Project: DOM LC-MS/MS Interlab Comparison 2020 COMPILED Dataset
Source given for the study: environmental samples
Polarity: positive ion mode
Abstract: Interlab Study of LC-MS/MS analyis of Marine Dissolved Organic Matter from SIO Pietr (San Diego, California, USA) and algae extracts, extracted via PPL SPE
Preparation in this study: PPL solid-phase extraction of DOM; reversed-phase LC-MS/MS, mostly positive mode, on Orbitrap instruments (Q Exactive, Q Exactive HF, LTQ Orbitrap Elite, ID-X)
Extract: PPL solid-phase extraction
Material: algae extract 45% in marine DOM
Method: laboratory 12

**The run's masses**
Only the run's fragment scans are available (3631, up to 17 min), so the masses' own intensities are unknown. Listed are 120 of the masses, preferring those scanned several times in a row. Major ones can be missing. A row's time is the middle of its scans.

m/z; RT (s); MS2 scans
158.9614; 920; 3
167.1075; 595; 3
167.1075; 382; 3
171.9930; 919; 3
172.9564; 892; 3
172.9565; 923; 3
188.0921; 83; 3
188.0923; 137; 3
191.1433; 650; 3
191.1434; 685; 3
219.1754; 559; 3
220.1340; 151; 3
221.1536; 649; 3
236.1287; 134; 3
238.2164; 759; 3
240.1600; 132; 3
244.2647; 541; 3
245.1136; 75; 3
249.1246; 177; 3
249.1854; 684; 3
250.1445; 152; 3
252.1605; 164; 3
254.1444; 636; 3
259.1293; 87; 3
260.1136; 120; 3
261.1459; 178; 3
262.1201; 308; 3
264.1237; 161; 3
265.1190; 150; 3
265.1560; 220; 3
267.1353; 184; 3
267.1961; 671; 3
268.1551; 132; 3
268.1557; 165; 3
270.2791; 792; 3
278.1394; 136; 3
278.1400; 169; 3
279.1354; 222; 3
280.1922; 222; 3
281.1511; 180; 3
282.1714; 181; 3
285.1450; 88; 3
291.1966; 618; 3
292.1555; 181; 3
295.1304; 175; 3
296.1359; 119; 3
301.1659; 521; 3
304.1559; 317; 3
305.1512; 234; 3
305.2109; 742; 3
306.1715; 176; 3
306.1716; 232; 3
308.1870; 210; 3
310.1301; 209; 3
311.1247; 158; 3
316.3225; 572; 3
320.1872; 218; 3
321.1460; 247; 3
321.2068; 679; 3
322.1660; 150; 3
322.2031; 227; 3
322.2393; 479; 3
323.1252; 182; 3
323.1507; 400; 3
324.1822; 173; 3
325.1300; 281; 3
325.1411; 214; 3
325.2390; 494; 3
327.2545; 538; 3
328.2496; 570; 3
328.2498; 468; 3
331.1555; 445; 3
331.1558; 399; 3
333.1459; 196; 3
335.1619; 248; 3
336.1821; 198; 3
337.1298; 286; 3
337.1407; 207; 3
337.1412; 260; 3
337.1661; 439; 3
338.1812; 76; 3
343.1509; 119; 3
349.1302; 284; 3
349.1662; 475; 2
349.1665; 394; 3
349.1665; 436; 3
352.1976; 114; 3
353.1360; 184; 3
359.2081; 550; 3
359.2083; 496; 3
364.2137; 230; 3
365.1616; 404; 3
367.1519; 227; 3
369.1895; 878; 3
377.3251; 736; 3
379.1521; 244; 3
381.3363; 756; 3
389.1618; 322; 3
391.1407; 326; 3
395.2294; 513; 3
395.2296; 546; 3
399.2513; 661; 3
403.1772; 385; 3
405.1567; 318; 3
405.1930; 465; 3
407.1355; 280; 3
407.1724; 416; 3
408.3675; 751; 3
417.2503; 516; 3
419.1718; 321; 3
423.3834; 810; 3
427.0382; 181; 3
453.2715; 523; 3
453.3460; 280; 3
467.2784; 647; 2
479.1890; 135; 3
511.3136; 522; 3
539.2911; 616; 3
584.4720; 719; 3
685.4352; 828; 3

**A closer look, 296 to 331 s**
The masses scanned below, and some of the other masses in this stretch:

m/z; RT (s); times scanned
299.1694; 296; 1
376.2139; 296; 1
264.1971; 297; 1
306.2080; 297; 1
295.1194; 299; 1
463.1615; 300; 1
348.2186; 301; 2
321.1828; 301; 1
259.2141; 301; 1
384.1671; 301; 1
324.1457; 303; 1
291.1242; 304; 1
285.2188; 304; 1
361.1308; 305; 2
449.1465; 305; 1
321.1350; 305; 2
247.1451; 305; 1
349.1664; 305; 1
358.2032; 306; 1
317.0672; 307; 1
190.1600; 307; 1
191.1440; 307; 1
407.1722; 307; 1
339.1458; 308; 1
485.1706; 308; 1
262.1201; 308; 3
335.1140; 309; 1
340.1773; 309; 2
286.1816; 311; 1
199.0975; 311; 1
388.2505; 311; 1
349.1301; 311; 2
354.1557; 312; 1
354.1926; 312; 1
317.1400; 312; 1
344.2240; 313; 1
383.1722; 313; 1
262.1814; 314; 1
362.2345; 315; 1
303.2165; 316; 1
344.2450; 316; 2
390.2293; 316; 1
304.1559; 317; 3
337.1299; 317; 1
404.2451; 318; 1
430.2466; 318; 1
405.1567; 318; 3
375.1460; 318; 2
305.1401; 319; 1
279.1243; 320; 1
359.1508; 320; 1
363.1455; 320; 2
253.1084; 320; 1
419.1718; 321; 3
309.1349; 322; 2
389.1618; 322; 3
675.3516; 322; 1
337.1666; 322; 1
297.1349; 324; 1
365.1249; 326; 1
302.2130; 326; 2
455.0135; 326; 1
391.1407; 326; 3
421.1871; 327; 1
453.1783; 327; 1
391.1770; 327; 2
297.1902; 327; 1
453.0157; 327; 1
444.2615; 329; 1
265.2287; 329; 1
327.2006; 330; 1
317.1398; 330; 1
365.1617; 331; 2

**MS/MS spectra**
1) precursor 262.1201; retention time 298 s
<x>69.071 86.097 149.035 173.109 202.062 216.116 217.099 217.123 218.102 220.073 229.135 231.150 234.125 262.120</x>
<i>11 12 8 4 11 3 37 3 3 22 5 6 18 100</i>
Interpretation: Formula C13H15N3O3, ion [M+H]+. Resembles Imazapyr (N1C(=O)C(C)(C(C)C)N=C1c1ncccc1C(=O)O) but not peak for peak; possibly an isomer.
Assigned peaks: 69.071 C5H9+ (loss of C8H7N3O3); 86.097 C5H12N+ (loss of C8H4N2O3); 149.035 C7H5N2O2+ (loss of C6H11NO); 173.109 C11H13N2+ (loss of C2H3NO3); 202.062 C10H8N3O2+ (loss of C3H8O); 217.099 C12H13N2O2+ (loss of CH3NO); 220.073 C10H10N3O3+ (loss of C3H6); 234.125 C12H16N3O2+ (loss of CO); 262.120 C13H16N3O3+ precursor

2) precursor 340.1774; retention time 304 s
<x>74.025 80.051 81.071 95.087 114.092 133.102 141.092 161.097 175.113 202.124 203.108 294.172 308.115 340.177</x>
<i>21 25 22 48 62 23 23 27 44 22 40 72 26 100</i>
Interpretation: C17H26NO6+; most likely C17H25NO6 as [M+H]+. No structure assigned. Class: Carboxylic acids and derivatives.
Assigned peaks: 74.025 C2H4NO2+; 80.051 C5H6N+; 81.071 C6H9+; 95.087 C7H11+; 114.092 C6H12NO+; 141.092 C8H13O2+ (loss of C9H13NO4); 161.097 C11H13O+ (loss of C6H13NO5); 175.113 C12H15O+ (loss of C5H11NO5); 202.124 C13H16NO+ (loss of C4H10O5); 203.108 C13H15O2+ (loss of C4H11NO4); 294.172 C16H24NO4+ (loss of CH2O2); 340.177 C17H26NO6+ precursor

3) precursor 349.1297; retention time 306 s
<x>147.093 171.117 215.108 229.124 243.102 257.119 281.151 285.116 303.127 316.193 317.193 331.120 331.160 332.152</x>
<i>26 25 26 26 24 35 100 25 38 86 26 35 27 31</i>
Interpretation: C18H21O7+; most likely C18H20O7 as [M+H]+. No structure assigned.

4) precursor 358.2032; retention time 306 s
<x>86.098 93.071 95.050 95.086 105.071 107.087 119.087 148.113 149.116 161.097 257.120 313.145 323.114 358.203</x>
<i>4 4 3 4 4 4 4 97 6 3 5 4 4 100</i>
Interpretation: Best ion formula, uncertain: C21H28NO4+.
Assigned peaks: 86.098 C5H12N+; 93.071 C7H9+; 95.086 C7H11+; 148.113 C10H14N+; 257.120 C16H17O3+ (loss of C5H11NO); 358.203 C21H28NO4+ precursor

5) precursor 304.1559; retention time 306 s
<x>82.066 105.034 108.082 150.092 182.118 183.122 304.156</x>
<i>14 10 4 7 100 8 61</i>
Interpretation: Ion formula C17H22NO4+; adduct and structure open. Class: Benzene and substituted derivatives.
Assigned peaks: 82.066 C5H8N+; 105.034 C7H5O+ (loss of C10H17NO3); 150.092 C9H12NO+ (loss of C8H10O3); 182.118 C10H16NO2+ (loss of C7H6O2); 304.156 C17H22NO4+ precursor

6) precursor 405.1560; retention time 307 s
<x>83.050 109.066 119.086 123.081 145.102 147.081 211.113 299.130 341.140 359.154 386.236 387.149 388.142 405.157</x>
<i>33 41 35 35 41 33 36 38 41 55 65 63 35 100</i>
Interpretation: Best ion formula, uncertain: C21H25O8+.
Assigned peaks: 83.050 C5H7O+; 109.066 C7H9O+; 119.086 C9H11+; 145.102 C11H13+; 147.081 C10H11O+; 211.113 C15H15O+ (loss of C6H10O7); 299.130 C18H19O4+ (loss of C3H6O4); 341.140 C20H21O5+ (loss of CH2O2 + H2O); 405.157 C21H25O8+ precursor

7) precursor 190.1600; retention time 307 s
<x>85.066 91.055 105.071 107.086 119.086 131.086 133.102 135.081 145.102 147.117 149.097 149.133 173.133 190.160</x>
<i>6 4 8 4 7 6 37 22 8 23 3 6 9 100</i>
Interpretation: Ion formula C13H20N+; adduct and structure open.
Assigned peaks: 91.055 C7H7+ (loss of C6H13N); 105.071 C8H9+ (loss of C5H11N); 107.086 C8H11+ (loss of C5H9N); 119.086 C9H11+ (loss of C4H9N); 131.086 C10H11+ (loss of C3H9N); 145.102 C11H13+ (loss of C2H7N); 147.117 C11H15+ (loss of C2H5N); 149.133 C11H17+ (loss of C2H3N); 173.133 C13H17+ (loss of NH3); 190.160 C13H20N+ precursor

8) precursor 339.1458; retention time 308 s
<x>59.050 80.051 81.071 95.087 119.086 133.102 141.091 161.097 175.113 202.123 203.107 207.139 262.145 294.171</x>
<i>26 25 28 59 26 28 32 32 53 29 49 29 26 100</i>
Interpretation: C17H23O7+; most likely C17H22O7 as [M+H]+. No structure assigned. This scan alone may not settle the call.
Assigned peaks: 59.050 C3H7O+; 81.071 C6H9+; 95.087 C7H11+; 119.086 C9H11+; 141.091 C8H13O2+ (loss of C9H10O5); 161.097 C11H13O+ (loss of C6H10O6); 175.113 C12H15O+ (loss of C5H8O6); 203.107 C13H15O2+ (loss of C4H8O5); 207.139 C13H19O2+ (loss of C4H4O5)

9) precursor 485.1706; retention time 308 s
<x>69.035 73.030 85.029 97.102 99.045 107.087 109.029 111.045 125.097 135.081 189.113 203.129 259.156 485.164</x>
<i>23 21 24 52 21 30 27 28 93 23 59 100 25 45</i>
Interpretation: Fragments with one fitting formula: 111.045 C6H7O2+, 107.087 C8H11+, 99.045 C5H7O2+, 97.102 C7H13+, 85.029 C4H5O2+, 73.030 C3H5O2+, 69.035 C4H5O+.

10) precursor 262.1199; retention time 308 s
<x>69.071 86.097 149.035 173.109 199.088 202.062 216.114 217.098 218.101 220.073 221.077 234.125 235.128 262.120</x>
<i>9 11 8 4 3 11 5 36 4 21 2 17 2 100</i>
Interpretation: Putatively Imazapyr (C13H15N3O3, [M+H]+): CC(C)C1(C)N=C(c2ncccc2C(=O)O)NC1=O.
Assigned peaks: 69.071 C5H9+ (loss of C8H7N3O3); 86.097 C5H12N+ (loss of C8H4N2O3); 149.035 C7H5N2O2+ (loss of C6H11NO); 173.109 C11H13N2+ (loss of C2H3NO3); 199.088 C12H11N2O+ (loss of CH5NO2); 202.062 C10H8N3O2+ (loss of C3H8O); 216.114 C12H14N3O+ (loss of CH2O2); 217.098 C12H13N2O2+ (loss of CH3NO); 220.073 C10H10N3O3+ (loss of C3H6); 234.125 C12H16N3O2+ (loss of CO); 262.120 C13H16N3O3+ precursor

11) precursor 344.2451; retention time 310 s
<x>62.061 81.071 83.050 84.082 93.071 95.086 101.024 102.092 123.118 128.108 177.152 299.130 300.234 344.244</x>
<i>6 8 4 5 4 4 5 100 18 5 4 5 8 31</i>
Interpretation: C18H34NO5+; most likely C18H33NO5 as [M+H]+. No structure assigned.
Assigned peaks: 62.061 C2H8NO+; 81.071 C6H9+; 84.082 C5H10N+; 95.086 C7H11+; 101.024 C4H5O3+; 102.092 C5H12NO+; 123.118 C9H15+; 128.108 C7H14NO+; 344.244 C18H34NO5+ precursor

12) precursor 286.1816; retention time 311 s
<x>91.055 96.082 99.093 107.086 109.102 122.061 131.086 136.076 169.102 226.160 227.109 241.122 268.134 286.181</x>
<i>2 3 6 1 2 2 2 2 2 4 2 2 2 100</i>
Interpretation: Ion formula C18H24NO2+; adduct and structure open. This scan alone may not settle the call.
Assigned peaks: 91.055 C7H7+ (loss of C11H17NO2); 96.082 C6H10N+ (loss of C12H14O2); 107.086 C8H11+ (loss of C10H13NO2); 109.102 C8H13+ (loss of C10H11NO2); 122.061 C7H8NO+ (loss of C11H16O); 131.086 C10H11+ (loss of C8H13NO2); 136.076 C8H10NO+ (loss of C10H14O); 169.102 C13H13+ (loss of C5H11NO2); 226.160 C16H20N+ (loss of C2H4O2); 227.109 C15H15O2+ (loss of C3H9N); 286.181 C18H24NO2+ precursor

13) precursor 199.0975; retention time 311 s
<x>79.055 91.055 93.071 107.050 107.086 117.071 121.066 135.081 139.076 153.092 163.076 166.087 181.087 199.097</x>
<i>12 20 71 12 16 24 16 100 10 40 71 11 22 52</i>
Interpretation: Level 3: related to the [M+H]+ ion of Alyxialactone, CC1C(O)CC2C(CO)C(=O)OCC12, with -H2 (-2.0157 Da). Formula C10H14O4, [M+H]+. The link is tentative.
Assigned peaks: 79.055 C6H7+ (loss of C4H8O4); 91.055 C7H7+ (loss of C3H8O4); 93.071 C7H9+ (loss of C3H6O4); 107.050 C7H7O+ (loss of C3H8O3); 107.086 C8H11+ (loss of C2H4O4); 117.071 C9H9+; 121.066 C8H9O+ (loss of C2H6O3); 153.092 C9H13O2+ (loss of CH2O2); 163.076 C10H11O2+ (loss of 2 H2O); 181.087 C10H13O3+ (loss of H2O); 199.097 C10H15O4+ precursor

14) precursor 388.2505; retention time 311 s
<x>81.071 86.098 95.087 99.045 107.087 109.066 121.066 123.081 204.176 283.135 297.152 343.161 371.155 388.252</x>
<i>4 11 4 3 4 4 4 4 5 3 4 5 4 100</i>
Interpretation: Best ion formula, uncertain: C23H34NO4+.
Assigned peaks: 81.071 C6H9+; 86.098 C5H12N+; 95.087 C7H11+; 99.045 C5H7O2+; 107.087 C8H11+; 109.066 C7H9O+; 121.066 C8H9O+; 204.176 C14H22N+ (loss of C9H12O4); 388.252 C23H34NO4+ precursor
Candidates for C23H30O4 [M+NH4]+, with the chance of each: Nestoron, C=C1CC2C3CCC4=CC(=O)CCC4C3CCC2(C)C1(OC(C)=O)C(C)=O: 0.27; something else: 0.73

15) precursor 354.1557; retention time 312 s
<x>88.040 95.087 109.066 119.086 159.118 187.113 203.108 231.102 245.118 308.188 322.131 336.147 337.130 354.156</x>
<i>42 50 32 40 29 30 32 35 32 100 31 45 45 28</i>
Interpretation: Ion formula C17H24NO7+; adduct and structure open.
Assigned peaks: 88.040 C3H6NO2+; 95.087 C7H11+; 109.066 C7H9O+; 119.086 C9H11+; 159.118 C12H15+ (loss of C5H9NO7); 187.113 C13H15O+ (loss of C4H9NO6); 203.108 C13H15O2+ (loss of C4H9NO5); 231.102 C14H15O3+ (loss of C3H9NO4); 245.118 C15H17O3+ (loss of C2H7NO4); 322.131 C16H20NO6+ (loss of CH4O); 336.147 C17H22NO6+ (loss of H2O); 337.130 C17H21O7+ (loss of NH3); 354.156 C17H24NO7+ precursor

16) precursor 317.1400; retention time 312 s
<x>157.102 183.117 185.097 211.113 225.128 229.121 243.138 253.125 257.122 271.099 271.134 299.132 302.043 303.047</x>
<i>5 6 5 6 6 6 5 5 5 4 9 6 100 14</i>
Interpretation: Ion formula C18H21O5+; adduct and structure open. This scan alone may not settle the call.

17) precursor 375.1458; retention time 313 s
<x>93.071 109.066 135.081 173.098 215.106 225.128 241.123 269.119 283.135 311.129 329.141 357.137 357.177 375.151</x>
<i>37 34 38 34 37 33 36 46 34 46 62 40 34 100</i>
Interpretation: C20H23O7+; most likely C20H22O7 as [M+H]+. No structure assigned.
Assigned peaks: 93.071 C7H9+; 109.066 C7H9O+; 173.098 C12H13O+; 225.128 C16H17O+ (loss of C4H6O6); 241.123 C16H17O2+ (loss of C4H6O5); 269.119 C17H17O3+ (loss of C3H6O4); 283.135 C18H19O3+ (loss of C2H4O4); 311.129 C19H19O4+ (loss of CH2O2 + H2O); 329.141 C19H21O5+ (loss of CH2O2); 357.137 C20H21O6+ (loss of H2O)
Candidates for C20H22O7 [M+H]+, with the chance of each: CC1CC23OC2(C1=O)C1C(C2(C)OC23)C23OC2(CCC12CO2)OC(=O)C3C: 0.19; Saudin, CC1C(=O)OC23CCC4(C)C(=O)OCC45OC(c4ccoc4)(CC1C25C)O3: 0.05; 5alpha-Hydroxytriptonide, CC(C)C12OC1C1OC13C1(OC1CC1(O)C4=C(CCC13C)C(=O)OC4)C2=O: 0.04; CC(C=O)C12OC1C1OC13C1(C)CCC4=C(COC4=O)C1CC1OC13C2O: 0.03; something else: 0.69

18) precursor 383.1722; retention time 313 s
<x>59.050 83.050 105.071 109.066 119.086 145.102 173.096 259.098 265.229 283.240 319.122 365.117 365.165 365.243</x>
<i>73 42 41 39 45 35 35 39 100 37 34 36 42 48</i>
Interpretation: C19H27O8+; most likely C19H26O8 as [M+H]+. No structure assigned.
Assigned peaks: 59.050 C3H7O+; 83.050 C5H7O+; 105.071 C8H9+; 109.066 C7H9O+; 119.086 C9H11+; 145.102 C11H13+; 173.096 C12H13O+

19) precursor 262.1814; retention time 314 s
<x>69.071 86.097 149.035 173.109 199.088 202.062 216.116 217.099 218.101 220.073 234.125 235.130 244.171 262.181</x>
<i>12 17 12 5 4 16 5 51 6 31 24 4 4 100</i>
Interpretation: Best ion formula, uncertain: C16H24NO2+.

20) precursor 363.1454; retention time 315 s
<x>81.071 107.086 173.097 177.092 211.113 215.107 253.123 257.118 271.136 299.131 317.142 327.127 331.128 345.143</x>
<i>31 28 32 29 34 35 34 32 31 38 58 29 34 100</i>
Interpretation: C19H23O7+; most likely C19H22O7 as [M+H]+. No structure assigned.
Assigned peaks: 81.071 C6H9+; 107.086 C8H11+; 173.097 C12H13O+ (loss of C7H10O6); 177.092 C11H13O2+ (loss of C8H10O5); 211.113 C15H15O+ (loss of C4H8O6); 215.107 C14H15O2+ (loss of C5H8O5); 253.123 C17H17O2+ (loss of C2H6O5); 257.118 C16H17O3+ (loss of C3H6O4); 271.136 C17H19O3+ (loss of C2H4O4); 299.131 C18H19O4+ (loss of CH2O2 + H2O); 317.142 C18H21O5+ (loss of CH2O2)
Candidates for C19H22O7 [M+H]+, with the chance of each: Nagilactone C, CC(C)c1oc(=O)cc2c1C(O)C1OC(=O)C3(C)C(O)C4OC4C2(C)C13: 0.15; something else: 0.85

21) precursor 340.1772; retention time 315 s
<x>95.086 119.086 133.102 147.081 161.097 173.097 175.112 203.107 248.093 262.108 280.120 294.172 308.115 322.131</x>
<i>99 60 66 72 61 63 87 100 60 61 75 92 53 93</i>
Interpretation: C17H26NO6+; most likely C17H25NO6 as [M+H]+. No structure assigned.
Assigned peaks: 95.086 C7H11+; 119.086 C9H11+; 147.081 C10H11O+ (loss of C7H15NO5); 161.097 C11H13O+ (loss of C6H13NO5); 173.097 C12H13O+ (loss of C5H13NO5); 175.112 C12H15O+ (loss of C5H11NO5); 203.107 C13H15O2+ (loss of C4H11NO4); 262.108 C14H16NO4+; 280.120 C14H18NO5+ (loss of C3H8O); 294.172 C16H24NO4+ (loss of CH2O2)

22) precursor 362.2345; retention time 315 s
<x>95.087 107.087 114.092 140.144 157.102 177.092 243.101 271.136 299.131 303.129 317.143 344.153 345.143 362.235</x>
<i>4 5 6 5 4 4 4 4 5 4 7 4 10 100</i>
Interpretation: Best ion formula, uncertain: C21H32NO4+.
Assigned peaks: 95.087 C7H11+; 107.087 C8H11+; 114.092 C6H12NO+; 140.144 C9H18N+; 157.102 C12H13+; 177.092 C11H13O2+ (loss of C10H19NO2); 362.235 C21H32NO4+ precursor

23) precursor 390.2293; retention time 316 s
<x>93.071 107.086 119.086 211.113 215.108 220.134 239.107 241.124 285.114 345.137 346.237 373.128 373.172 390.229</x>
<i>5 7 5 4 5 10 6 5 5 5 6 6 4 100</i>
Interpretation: Best ion formula, uncertain: C22H32NO5+.
Assigned peaks: 93.071 C7H9+; 107.086 C8H11+; 119.086 C9H11+; 211.113 C15H15O+ (loss of C7H17NO4); 215.108 C14H15O2+ (loss of C8H17NO3); 220.134 C13H18NO2+ (loss of C9H14O3); 241.124 C16H17O2+ (loss of C6H15NO3); 390.229 C22H32NO5+ precursor
Candidates for C22H28O5 [M+NH4]+, with the chance of each: Pyrethrin II, C=CC=CCC1=C(C)C(OC(=O)C2C(C=C(C)C(=O)OC)C2(C)C)CC1=O: 0.09; CC=CC=CC1=C(C)C(OC(=O)C2C(C=C(C)C(=O)OC)C2(C)C)CC1=O: 0.03; something else: 0.88

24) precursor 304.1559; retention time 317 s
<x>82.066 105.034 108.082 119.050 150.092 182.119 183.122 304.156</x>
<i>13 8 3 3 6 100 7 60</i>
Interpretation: C17H21NO4, seen as [M+H]+. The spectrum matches Cocaine, COC(=O)C1C(OC(=O)c2ccccc2)CC2CCC1N2C (MSI level 2). Compound class: Benzenoids > Benzene and substituted derivatives.
Assigned peaks: 82.066 C5H8N+; 105.034 C7H5O+ benzoyl; 108.082 C7H10N+ (loss of C10H12O4); 119.050 C8H7O+ (loss of C9H15NO3); 150.092 C9H12NO+ (loss of C8H10O3); 182.119 C10H16NO2+ (loss of C7H6O2); 304.156 C17H22NO4+ precursor

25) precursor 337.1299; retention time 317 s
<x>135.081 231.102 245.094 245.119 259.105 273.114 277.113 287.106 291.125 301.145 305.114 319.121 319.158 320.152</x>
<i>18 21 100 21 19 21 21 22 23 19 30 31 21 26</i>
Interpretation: Precursor loses CH2O2 to 291.125, CH2O2 + H2O to 273.114.

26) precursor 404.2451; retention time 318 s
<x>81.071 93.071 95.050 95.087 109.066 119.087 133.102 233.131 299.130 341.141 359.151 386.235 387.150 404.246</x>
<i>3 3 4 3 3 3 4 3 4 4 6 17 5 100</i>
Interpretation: Best ion formula, uncertain: C23H34NO5+.
Assigned peaks: 81.071 C6H9+; 93.071 C7H9+; 95.050 C6H7O+; 95.087 C7H11+; 109.066 C7H9O+; 119.087 C9H11+; 386.235 C23H32NO4+ (loss of H2O); 404.246 C23H34NO5+ precursor

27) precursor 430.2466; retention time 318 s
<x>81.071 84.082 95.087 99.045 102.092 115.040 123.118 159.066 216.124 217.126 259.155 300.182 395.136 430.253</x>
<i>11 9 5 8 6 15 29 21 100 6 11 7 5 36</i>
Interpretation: Tentatively COC(=O)CCC(=O)OCCN1C(C)(C)CC(OC(=O)CCC(=O)OC)CC1(C)C (C21H35NO8, [M+H]+).
Assigned peaks: 81.071 C6H9+; 84.082 C5H10N+; 95.087 C7H11+; 99.045 C5H7O2+; 102.092 C5H12NO+; 115.040 C5H7O3+; 123.118 C9H15+; 159.066 C7H11O4+; 216.124 C10H18NO4+; 259.155 C13H23O5+ (loss of C8H13NO3); 300.182 C15H26NO5+ (loss of C6H10O3)
Candidates for C21H35NO8 [M+H]+, with the chance of each: COC(=O)CCC(=O)OCCN1C(C)(C)CC(OC(=O)CCC(=O)OC)CC1(C)C: 0.63; something else: 0.37

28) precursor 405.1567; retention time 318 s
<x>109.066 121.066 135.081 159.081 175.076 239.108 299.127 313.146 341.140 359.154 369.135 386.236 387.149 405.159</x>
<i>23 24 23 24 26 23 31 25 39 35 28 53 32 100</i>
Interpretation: Comes out with scan 18, and the two masses fit one molecule, C19H26O8, as [M+H]+ there and [M+Na]+ here. Without that clue: Best ion formula, uncertain: C21H25O8+.
Assigned peaks: 109.066 C7H9O+; 121.066 C8H9O+; 159.081 C11H11O+; 175.076 C11H11O2+; 239.108 C16H15O2+ (loss of C5H10O6); 313.146 C19H21O4+ (loss of C2H4O4); 341.140 C20H21O5+ (loss of CH2O2 + H2O); 369.135 C21H21O6+ (loss of 2 H2O); 405.159 C21H25O8+ precursor

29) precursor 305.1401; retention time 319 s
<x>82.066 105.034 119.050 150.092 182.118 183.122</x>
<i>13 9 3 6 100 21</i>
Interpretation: C17H21O5+; most likely C17H20O5 as [M+H]+. No structure assigned. Much of the strong signal is not assigned to this ion.

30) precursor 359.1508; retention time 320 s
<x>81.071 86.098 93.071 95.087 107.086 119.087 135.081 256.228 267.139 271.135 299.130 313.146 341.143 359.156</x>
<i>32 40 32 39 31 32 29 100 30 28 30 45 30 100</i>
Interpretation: Precursor loses CH2O2 to 313.146, C2H4O2 to 299.130. Fragments with one fitting formula: 119.087 C9H11+, 107.086 C8H11+, 95.087 C7H11+, 93.071 C7H9+, 86.098 C5H12N+, 81.071 C6H9+. Possible markers: 86.098 (leucine or isoleucine immonium).

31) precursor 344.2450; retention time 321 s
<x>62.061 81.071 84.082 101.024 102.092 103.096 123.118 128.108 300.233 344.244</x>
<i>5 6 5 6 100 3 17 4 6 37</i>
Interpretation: C18H34NO5+; most likely C18H33NO5 as [M+H]+. No structure assigned.
Assigned peaks: 62.061 C2H8NO+; 81.071 C6H9+; 84.082 C5H10N+; 101.024 C4H5O3+; 102.092 C5H12NO+; 123.118 C9H15+; 344.244 C18H34NO5+ precursor

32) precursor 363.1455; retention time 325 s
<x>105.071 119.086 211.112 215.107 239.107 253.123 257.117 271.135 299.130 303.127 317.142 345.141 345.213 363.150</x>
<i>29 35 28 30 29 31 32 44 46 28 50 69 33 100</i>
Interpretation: C19H23O7+; most likely C19H22O7 as [M+H]+. No structure assigned.
Assigned peaks: 105.071 C8H9+; 119.086 C9H11+; 211.112 C15H15O+ (loss of C4H8O6); 215.107 C14H15O2+ (loss of C5H8O5); 239.107 C16H15O2+ (loss of C3H8O5); 253.123 C17H17O2+ (loss of C2H6O5); 257.117 C16H17O3+ (loss of C3H6O4); 271.135 C17H19O3+ (loss of C2H4O4); 299.130 C18H19O4+ (loss of CH2O2 + H2O); 317.142 C18H21O5+ (loss of CH2O2); 363.150 C19H23O7+ precursor
Candidates for C19H22O7 [M+H]+, with the chance of each: Nagilactone C, CC(C)c1oc(=O)cc2c1C(O)C1OC(=O)C3(C)C(O)C4OC4C2(C)C13: 0.17; something else: 0.83

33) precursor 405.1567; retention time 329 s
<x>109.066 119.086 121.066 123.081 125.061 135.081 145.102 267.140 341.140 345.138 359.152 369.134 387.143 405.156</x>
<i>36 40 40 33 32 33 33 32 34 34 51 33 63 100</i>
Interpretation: This mass peaks at the same time as that of scan 18, and together they fit one molecule, C19H26O8, as [M+H]+ there and [M+Na]+ here. Without that clue: C21H25O8+; most likely C21H24O8 as [M+H]+. No structure assigned.
Assigned peaks: 109.066 C7H9O+; 119.086 C9H11+; 121.066 C8H9O+; 125.061 C7H9O2+; 145.102 C11H13+; 267.140 C18H19O2+ (loss of C3H6O6); 341.140 C20H21O5+ (loss of CH2O2 + H2O); 359.152 C20H23O6+ (loss of CH2O2); 369.134 C21H21O6+ (loss of 2 H2O); 405.156 C21H25O8+ precursor

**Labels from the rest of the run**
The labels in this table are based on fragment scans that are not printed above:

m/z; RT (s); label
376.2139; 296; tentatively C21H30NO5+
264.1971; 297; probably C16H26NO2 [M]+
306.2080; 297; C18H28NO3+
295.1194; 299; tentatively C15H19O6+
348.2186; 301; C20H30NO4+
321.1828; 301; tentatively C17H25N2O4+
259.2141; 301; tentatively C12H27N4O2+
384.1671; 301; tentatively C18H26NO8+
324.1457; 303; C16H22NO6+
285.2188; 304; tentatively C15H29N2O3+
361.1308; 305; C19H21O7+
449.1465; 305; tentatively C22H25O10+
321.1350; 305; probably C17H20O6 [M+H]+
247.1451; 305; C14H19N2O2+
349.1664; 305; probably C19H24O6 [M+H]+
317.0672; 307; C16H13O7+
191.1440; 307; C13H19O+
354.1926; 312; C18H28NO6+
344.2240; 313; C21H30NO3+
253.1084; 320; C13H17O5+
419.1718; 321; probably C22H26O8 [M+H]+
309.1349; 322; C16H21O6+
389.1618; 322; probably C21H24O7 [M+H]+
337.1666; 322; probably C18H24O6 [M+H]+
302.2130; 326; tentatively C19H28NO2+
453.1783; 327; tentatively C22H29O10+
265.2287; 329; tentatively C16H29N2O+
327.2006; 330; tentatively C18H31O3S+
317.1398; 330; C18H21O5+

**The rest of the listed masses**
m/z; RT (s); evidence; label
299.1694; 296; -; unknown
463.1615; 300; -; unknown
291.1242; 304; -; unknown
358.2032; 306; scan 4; tentatively C21H28NO4+
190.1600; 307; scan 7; C13H20N+
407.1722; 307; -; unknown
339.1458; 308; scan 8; probably C17H22O7 [M+H]+
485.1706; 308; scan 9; unknown
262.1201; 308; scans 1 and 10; putatively Imazapyr, C13H15N3O3 [M+H]+
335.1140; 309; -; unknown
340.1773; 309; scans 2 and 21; probably C17H25NO6 [M+H]+
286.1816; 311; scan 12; probably C18H24NO2+
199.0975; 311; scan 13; probably C10H14O4 [M+H]+
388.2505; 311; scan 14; tentatively C23H34NO4+
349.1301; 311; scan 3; probably C18H20O7 [M+H]+
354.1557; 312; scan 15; C17H24NO7+
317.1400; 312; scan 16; probably C18H21O5+
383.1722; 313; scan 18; probably C19H26O8 [M+H]+
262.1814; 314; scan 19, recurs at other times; tentatively C16H24NO2+ (perhaps background, or a peak's tail)
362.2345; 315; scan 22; tentatively C21H32NO4+
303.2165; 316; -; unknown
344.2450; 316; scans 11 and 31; probably C18H33NO5 [M+H]+
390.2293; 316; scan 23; tentatively C22H32NO5+
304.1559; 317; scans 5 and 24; putatively Cocaine, C17H21NO4 [M+H]+
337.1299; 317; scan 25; unknown
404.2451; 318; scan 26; tentatively C23H34NO5+
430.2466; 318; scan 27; tentatively COC(=O)CCC(=O)OCCN1C(C)(C)CC(OC(=O)CCC(=O)OC)CC1(C)C, C21H35NO8 [M+H]+, usually a lab contaminant
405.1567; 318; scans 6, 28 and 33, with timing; probably C21H24O8 [M+H]+, though it may just be [M+Na]+ of the molecule that gives 383.1722 (C19H26O8)
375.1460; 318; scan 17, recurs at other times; probably C20H22O7 [M+H]+ (perhaps background, or a peak's tail)
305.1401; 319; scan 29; probably C17H20O5 [M+H]+ (the spectrum may be mixed)
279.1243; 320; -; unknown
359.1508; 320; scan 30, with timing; probably [M+Na]+ of the molecule that gives 337.1666 (C18H24O6)
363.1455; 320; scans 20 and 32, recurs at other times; probably C19H22O7 [M+H]+ (perhaps background, or a peak's tail)
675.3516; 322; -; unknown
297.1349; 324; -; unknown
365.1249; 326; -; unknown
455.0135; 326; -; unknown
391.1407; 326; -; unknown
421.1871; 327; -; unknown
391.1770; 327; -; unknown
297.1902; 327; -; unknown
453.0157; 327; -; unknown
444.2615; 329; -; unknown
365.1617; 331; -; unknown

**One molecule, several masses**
- At 322 s, 2 masses probably come from one molecule, C18H24O6: 337.1666 [M+H]+ and 359.1508 [M+Na]+.